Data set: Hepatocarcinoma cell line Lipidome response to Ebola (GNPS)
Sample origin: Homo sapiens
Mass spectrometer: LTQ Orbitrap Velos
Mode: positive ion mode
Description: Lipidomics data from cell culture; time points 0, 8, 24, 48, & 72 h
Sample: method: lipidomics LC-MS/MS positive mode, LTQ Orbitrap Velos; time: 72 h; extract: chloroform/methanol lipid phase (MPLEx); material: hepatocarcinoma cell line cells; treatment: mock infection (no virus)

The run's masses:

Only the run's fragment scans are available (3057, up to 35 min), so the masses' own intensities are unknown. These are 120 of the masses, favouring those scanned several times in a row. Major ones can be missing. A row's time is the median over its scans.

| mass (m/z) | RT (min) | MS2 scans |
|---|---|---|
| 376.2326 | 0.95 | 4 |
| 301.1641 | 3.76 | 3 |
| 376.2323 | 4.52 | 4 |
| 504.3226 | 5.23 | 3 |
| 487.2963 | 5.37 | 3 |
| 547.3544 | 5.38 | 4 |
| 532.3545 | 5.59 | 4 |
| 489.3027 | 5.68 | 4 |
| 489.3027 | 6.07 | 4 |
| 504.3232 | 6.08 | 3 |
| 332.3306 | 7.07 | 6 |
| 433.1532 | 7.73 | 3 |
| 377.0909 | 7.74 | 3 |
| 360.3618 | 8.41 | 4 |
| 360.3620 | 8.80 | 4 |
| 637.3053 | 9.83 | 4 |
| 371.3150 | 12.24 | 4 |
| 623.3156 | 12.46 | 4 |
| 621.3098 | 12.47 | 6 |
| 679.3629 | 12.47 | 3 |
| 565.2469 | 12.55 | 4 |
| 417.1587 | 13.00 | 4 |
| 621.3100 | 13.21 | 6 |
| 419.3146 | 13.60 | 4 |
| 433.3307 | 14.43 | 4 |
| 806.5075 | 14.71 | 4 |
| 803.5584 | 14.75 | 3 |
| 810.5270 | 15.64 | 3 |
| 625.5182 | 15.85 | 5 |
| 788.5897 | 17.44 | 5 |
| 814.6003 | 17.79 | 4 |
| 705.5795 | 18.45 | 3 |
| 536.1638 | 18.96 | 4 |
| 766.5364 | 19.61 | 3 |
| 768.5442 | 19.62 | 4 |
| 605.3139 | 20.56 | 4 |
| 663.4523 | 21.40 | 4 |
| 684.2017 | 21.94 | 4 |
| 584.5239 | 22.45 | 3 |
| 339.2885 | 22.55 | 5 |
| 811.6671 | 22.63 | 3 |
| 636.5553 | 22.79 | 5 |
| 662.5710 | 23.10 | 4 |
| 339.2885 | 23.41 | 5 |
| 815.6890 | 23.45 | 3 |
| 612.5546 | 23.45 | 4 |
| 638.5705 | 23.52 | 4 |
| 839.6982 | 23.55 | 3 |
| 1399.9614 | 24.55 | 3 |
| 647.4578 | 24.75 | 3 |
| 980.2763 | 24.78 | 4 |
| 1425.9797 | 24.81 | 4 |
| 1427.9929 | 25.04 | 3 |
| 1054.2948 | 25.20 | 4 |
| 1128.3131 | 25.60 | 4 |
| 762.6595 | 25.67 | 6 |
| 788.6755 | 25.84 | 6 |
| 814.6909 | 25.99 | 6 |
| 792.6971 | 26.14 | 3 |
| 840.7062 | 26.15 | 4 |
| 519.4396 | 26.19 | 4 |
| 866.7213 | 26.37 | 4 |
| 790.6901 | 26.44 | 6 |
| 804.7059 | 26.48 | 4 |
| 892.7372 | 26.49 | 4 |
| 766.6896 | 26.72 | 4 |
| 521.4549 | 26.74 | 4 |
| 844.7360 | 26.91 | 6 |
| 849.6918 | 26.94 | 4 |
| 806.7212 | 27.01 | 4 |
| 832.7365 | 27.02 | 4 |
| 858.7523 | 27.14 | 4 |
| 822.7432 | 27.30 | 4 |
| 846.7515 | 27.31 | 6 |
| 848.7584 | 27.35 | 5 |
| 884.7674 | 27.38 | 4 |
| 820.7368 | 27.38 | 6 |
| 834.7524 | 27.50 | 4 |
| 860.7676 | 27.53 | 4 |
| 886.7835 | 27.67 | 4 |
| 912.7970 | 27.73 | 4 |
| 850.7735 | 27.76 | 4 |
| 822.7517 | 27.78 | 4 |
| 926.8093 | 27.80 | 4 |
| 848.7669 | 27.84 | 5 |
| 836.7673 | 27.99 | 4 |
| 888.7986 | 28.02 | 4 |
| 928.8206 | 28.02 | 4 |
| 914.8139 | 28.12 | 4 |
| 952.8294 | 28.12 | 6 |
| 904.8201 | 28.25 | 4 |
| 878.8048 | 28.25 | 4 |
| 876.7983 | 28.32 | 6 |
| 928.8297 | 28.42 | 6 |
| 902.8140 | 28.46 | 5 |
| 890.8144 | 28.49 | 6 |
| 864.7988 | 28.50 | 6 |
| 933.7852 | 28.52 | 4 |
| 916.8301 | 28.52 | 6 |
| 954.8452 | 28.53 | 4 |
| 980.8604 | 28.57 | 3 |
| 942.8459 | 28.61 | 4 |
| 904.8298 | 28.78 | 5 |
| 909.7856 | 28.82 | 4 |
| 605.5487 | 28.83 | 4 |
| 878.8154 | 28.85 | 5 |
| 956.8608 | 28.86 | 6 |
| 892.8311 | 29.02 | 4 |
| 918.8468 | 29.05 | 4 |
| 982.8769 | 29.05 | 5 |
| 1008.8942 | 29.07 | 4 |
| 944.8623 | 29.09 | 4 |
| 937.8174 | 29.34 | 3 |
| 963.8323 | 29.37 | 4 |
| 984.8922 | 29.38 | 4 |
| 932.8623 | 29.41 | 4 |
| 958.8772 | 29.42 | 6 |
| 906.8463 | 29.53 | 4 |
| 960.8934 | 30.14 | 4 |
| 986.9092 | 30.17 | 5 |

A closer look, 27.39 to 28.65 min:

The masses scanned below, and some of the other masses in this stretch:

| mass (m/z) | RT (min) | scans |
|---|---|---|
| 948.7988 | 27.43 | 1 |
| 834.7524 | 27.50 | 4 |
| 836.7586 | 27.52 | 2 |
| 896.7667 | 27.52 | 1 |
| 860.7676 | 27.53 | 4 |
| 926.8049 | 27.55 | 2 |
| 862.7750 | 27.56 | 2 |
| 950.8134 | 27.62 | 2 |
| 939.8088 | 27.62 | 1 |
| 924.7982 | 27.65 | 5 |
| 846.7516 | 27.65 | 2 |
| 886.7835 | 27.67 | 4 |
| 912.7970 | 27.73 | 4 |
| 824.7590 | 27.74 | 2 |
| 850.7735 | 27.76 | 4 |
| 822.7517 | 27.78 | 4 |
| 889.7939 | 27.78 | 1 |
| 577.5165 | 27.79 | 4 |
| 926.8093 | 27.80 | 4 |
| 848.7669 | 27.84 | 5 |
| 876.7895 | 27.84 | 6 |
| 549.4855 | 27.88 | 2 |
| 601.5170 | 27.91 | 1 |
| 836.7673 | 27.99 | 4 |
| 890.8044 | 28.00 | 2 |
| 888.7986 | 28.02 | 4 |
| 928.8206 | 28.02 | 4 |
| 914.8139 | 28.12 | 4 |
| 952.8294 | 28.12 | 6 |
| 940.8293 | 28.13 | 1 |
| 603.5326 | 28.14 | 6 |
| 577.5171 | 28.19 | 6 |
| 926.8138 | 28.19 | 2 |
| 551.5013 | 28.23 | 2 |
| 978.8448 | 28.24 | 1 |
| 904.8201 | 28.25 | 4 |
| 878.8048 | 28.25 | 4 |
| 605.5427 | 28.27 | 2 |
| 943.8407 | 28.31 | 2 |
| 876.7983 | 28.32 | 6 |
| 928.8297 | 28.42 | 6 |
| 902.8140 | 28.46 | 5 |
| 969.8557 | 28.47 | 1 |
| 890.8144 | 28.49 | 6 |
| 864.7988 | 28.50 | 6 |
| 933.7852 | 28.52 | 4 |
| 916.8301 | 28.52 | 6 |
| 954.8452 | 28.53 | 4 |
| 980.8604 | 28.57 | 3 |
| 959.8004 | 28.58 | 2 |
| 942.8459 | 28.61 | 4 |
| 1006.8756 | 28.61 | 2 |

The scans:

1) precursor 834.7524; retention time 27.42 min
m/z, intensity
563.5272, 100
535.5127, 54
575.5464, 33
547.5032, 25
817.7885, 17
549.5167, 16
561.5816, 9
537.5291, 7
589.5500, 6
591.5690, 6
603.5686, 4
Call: Ion formula probably C52H100NO6+. This scan alone may not settle the call.

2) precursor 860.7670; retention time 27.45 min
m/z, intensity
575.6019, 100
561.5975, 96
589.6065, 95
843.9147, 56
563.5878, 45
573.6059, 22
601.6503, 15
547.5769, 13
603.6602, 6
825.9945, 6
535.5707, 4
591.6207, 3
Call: Ion formula probably C54H102NO6+. This scan alone may not settle the call.

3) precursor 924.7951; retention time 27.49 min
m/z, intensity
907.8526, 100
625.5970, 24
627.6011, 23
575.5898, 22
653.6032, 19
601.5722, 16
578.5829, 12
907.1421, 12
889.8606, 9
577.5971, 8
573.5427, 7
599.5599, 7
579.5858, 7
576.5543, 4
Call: Ion formula probably C59H106NO6+. This scan alone may not settle the call.

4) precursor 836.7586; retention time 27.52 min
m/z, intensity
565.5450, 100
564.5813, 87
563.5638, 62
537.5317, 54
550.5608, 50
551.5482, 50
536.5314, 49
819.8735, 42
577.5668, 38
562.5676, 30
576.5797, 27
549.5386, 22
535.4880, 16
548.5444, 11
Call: Ion formula probably C52H100NO6+. What was isolated is the M+2 isotope of that ion.

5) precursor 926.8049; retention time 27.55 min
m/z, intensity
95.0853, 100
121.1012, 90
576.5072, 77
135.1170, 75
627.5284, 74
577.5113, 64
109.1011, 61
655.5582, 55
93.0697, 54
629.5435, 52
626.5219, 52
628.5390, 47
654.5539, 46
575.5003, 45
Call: Ion formula probably C59H106NO6+.

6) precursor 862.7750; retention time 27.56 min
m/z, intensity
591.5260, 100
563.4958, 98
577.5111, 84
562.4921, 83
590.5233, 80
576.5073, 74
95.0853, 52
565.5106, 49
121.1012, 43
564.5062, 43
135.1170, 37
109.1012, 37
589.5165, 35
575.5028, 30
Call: Ion formula C54H102NO6+; adduct and structure open. What was isolated is the M+2 isotope of that ion.

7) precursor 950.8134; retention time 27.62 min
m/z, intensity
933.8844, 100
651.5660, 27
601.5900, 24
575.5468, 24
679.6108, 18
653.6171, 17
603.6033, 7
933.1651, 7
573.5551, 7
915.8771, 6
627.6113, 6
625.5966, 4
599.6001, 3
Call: Ion formula probably C61H108NO6+.

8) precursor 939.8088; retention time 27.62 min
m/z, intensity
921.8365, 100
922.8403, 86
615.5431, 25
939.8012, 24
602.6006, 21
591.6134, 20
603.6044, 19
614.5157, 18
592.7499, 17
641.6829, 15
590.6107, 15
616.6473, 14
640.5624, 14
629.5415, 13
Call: Ion formula probably C59H107N2O6+. This ion alone may not settle the call.

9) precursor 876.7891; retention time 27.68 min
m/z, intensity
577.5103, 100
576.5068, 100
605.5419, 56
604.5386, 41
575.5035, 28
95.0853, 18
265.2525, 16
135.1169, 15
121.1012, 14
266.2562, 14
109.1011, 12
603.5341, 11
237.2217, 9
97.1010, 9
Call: Ion formula probably C55H104NO6+. What was isolated is the M+2 isotope of that ion.

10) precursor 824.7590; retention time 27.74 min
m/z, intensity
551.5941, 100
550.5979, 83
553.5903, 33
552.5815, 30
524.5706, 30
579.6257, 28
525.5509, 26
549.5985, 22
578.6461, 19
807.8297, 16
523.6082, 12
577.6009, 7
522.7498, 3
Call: Ion formula probably C51H100NO6+. What was isolated is the M+2 isotope of that ion.

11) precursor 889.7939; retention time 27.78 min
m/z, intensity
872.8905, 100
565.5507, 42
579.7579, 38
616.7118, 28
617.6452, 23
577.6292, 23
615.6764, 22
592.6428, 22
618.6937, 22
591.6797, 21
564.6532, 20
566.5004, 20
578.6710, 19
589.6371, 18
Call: Ion formula C55H105N2O6+; adduct and structure open. This ion alone may not settle the call.

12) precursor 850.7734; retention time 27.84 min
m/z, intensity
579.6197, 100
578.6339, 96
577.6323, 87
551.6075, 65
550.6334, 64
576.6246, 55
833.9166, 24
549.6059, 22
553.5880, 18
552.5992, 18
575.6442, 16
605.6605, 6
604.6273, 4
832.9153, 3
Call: Ion formula probably C53H102NO6+. What was isolated is the M+2 isotope of that ion.

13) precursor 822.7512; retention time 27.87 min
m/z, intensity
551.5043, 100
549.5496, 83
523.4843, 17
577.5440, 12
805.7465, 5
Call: Ion formula probably C51H100NO6+. This scan alone may not settle the call.

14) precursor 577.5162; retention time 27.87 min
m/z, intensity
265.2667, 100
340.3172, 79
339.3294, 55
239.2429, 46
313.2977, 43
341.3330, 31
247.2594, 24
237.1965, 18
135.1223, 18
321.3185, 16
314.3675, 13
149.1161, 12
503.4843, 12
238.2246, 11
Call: Ion formula C37H69O4+; adduct and structure open. This scan alone may not settle the call. Some main peaks are unassigned, so the spectrum may be mixed.

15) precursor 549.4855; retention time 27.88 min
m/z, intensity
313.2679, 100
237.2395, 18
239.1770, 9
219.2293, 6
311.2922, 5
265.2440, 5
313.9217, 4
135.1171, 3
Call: Ion formula C35H65O4+; adduct and structure open. This scan alone may not settle the call. Some main peaks are unassigned, so the spectrum may be mixed.

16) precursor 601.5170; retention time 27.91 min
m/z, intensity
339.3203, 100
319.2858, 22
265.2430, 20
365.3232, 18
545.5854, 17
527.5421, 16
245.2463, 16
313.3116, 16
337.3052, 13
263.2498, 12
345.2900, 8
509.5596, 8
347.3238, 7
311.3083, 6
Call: Ion formula probably C39H69O4+. Some main peaks are unassigned, so the spectrum may be mixed.

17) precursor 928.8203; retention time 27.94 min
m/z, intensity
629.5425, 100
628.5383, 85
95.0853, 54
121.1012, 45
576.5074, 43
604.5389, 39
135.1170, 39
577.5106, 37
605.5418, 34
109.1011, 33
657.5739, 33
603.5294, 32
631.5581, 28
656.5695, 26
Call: Ion formula probably C59H108NO6+. What was isolated is the M+2 isotope of that ion.

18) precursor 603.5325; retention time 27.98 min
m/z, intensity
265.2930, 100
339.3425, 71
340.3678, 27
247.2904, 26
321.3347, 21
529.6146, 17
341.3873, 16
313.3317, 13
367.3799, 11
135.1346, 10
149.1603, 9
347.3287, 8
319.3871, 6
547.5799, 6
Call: Ion formula C39H71O4+; adduct and structure open. This scan alone may not settle the call. Some main peaks are unassigned, so the spectrum may be mixed.

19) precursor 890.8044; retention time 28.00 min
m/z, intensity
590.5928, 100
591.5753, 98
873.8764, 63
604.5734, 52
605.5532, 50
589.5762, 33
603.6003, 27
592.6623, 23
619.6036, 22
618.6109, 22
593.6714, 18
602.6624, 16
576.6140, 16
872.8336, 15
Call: Ion formula C56H106NO6+; adduct and structure open. What was isolated is the M+2 isotope of that ion.

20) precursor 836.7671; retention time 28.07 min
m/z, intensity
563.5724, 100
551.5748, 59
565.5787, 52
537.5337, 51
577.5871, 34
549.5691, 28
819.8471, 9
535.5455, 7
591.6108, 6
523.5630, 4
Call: Ion formula probably C52H102NO6+. This scan alone may not settle the call.

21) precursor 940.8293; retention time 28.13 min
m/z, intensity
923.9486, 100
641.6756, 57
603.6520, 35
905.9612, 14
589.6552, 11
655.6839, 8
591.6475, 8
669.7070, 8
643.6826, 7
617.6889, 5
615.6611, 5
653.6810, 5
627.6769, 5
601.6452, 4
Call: Ion formula probably C60H110NO6+. Some main peaks are unassigned, so the spectrum may be mixed.

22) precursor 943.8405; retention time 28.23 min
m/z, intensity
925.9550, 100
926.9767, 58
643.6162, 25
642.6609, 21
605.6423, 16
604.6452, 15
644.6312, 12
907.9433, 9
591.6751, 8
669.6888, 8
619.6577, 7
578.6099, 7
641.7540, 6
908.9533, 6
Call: Ion formula probably C59H111N2O6+. This ion alone may not settle the call. Some main peaks are unassigned, so the spectrum may be mixed.

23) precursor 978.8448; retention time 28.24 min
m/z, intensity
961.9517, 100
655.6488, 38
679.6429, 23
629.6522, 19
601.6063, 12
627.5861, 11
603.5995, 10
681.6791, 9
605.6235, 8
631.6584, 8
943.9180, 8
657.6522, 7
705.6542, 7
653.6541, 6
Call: Assigned ions: 705.6542 C49H85O2+, 627.5861 C46H75+, 605.6235 C41H81O2+. Ion formula probably C63H112NO6+.

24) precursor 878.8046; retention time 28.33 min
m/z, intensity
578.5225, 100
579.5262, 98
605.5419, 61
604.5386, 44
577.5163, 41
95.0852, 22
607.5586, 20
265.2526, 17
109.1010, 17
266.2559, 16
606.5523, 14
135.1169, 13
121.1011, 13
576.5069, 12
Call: Ion formula C55H106NO6+; adduct and structure open. What was isolated is the M+2 isotope of that ion.

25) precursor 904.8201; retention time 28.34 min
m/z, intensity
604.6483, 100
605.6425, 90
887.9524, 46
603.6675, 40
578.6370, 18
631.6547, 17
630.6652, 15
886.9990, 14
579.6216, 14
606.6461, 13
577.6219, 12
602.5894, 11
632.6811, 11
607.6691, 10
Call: Ion formula probably C57H108NO6+. What was isolated is the M+2 isotope of that ion.

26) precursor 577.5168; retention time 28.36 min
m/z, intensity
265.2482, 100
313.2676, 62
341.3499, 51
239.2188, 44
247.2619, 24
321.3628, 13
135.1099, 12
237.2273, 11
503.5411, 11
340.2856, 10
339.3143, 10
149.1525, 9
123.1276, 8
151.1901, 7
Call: Ion formula probably C37H69O4+. This scan alone may not settle the call. Some main peaks are unassigned, so the spectrum may be mixed.

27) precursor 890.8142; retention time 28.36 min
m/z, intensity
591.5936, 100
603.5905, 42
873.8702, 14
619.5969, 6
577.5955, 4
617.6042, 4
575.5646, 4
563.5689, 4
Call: Ion formula probably C56H108NO6+. This scan alone may not settle the call.

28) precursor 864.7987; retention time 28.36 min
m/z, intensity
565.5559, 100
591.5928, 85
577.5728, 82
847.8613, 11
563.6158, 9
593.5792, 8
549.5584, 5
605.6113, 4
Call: Ion formula probably C54H106NO6+. This scan alone may not settle the call.

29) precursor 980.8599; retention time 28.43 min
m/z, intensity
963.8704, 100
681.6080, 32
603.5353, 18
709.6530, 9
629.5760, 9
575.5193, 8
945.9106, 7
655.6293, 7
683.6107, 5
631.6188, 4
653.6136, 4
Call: Fragments: 631.6188 C46H79+, 603.5353 C39H71O4+, 575.5193 C41H67O+. Ion formula probably C63H114NO6+.

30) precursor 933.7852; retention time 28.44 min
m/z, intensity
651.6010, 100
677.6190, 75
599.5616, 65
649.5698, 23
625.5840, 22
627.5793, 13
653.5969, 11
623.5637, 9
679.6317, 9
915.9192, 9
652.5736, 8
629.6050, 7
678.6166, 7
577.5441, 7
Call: Ion formula probably C59H106NaO6+. This scan alone may not settle the call.

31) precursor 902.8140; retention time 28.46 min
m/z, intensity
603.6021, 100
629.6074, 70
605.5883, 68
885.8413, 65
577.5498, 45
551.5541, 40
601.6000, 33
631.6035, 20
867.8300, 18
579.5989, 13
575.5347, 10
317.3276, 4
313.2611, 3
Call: Assigned ions: 631.6035 C42H79O3+, 629.6074 C39H81O5+, 605.5883 C40H77O3+, 551.5541 C40H71+. Ion formula probably C57H108NO6+.

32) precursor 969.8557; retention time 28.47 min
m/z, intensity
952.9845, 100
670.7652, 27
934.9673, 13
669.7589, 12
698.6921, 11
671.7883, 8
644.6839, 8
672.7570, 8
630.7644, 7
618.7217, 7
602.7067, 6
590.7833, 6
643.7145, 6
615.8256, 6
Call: Ion formula probably C61H113N2O6+. This ion alone may not settle the call. Some main peaks are unassigned, so the spectrum may be mixed.

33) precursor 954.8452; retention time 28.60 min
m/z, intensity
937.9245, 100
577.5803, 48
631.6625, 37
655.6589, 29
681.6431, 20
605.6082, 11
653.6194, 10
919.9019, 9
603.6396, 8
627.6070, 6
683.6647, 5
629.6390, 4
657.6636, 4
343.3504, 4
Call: Fragment formulas: 655.6589 C42H87O4+, 627.6070 C43H79O2+. Ion formula probably C61H112NO6+. Class: Glycerolipids.

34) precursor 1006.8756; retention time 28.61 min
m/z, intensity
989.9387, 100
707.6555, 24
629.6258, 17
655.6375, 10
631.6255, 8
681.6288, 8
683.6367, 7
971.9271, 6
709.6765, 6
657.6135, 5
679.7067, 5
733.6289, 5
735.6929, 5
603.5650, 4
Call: Assigned product ions: 707.6555 C45H87O5+, 629.6258 C43H81O2+. Ion formula probably C65H116NO6+. Some main peaks are unassigned, so the spectrum may be mixed.

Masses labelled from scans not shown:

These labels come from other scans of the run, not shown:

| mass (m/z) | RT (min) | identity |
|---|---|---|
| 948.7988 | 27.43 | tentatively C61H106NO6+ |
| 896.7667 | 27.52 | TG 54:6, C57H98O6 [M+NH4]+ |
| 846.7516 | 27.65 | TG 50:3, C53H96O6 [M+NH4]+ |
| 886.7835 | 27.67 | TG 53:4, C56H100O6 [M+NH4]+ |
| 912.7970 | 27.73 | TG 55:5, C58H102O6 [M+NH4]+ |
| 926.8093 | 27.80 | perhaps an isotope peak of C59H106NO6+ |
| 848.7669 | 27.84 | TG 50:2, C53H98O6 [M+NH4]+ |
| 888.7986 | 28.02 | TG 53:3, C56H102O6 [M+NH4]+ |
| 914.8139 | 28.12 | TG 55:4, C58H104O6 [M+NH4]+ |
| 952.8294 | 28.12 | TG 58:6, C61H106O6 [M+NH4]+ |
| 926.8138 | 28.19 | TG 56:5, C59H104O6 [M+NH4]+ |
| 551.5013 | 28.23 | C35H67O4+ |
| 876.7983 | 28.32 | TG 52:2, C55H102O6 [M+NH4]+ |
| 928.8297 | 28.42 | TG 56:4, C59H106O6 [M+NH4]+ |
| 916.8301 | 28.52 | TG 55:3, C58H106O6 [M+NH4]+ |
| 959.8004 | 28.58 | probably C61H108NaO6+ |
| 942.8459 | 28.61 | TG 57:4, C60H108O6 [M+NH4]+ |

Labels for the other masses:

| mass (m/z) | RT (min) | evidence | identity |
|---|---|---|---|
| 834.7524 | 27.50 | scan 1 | tentatively C52H100NO6+ |
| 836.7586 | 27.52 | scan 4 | perhaps an isotope peak of C52H100NO6+ |
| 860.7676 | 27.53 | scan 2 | tentatively C54H102NO6+ |
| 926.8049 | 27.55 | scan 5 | perhaps an isotope peak of C59H106NO6+ |
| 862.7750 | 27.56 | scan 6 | perhaps an isotope peak of C54H102NO6+ |
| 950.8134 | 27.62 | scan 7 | tentatively C61H108NO6+ |
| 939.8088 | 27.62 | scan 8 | tentatively C59H107N2O6+ |
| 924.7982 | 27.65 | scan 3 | tentatively C59H106NO6+ |
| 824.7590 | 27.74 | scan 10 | perhaps an isotope peak of C51H100NO6+ |
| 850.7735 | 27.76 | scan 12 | perhaps an isotope peak of C53H102NO6+ |
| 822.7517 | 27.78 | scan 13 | tentatively C51H100NO6+ |
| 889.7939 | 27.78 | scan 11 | probably C55H105N2O6+ |
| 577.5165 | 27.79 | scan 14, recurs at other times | probably C37H69O4+ (the spectrum may be mixed) (perhaps background, or a peak's tail) |
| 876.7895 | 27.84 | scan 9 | perhaps an isotope peak of C55H104NO6+ |
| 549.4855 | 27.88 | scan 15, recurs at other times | probably C35H65O4+ (the spectrum may be mixed) (perhaps background, or a peak's tail) |
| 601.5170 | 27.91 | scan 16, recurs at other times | tentatively C39H69O4+ (the spectrum may be mixed) (perhaps background, or a peak's tail) |
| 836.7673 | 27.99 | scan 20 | tentatively C52H102NO6+ |
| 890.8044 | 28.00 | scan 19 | perhaps an isotope peak of C56H106NO6+ |
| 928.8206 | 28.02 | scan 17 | perhaps an isotope peak of C59H108NO6+ |
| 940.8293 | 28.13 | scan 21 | tentatively C60H110NO6+ (the spectrum may be mixed) |
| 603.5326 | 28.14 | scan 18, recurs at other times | probably C39H71O4+ (the spectrum may be mixed) (perhaps background, or a peak's tail) |
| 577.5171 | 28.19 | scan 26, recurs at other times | tentatively C37H69O4+ (the spectrum may be mixed) (perhaps background, or a peak's tail) |
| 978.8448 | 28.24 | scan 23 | tentatively C63H112NO6+ |
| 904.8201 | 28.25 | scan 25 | perhaps an isotope peak of C57H108NO6+ |
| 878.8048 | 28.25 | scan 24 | perhaps an isotope peak of C55H106NO6+ |
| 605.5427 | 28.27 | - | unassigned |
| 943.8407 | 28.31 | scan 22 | tentatively C59H111N2O6+ (the spectrum may be mixed) |
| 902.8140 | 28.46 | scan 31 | tentatively C57H108NO6+ |
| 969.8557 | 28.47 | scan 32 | tentatively C61H113N2O6+ (the spectrum may be mixed) |
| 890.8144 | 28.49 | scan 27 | tentatively C56H108NO6+ |
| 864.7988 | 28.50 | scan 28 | tentatively C54H106NO6+ |
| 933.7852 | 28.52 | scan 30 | tentatively C59H106NaO6+ |
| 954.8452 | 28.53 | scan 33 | tentatively C61H112NO6+ |
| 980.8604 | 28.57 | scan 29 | tentatively C63H114NO6+ |
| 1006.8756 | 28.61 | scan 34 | tentatively C65H116NO6+ (the spectrum may be mixed) |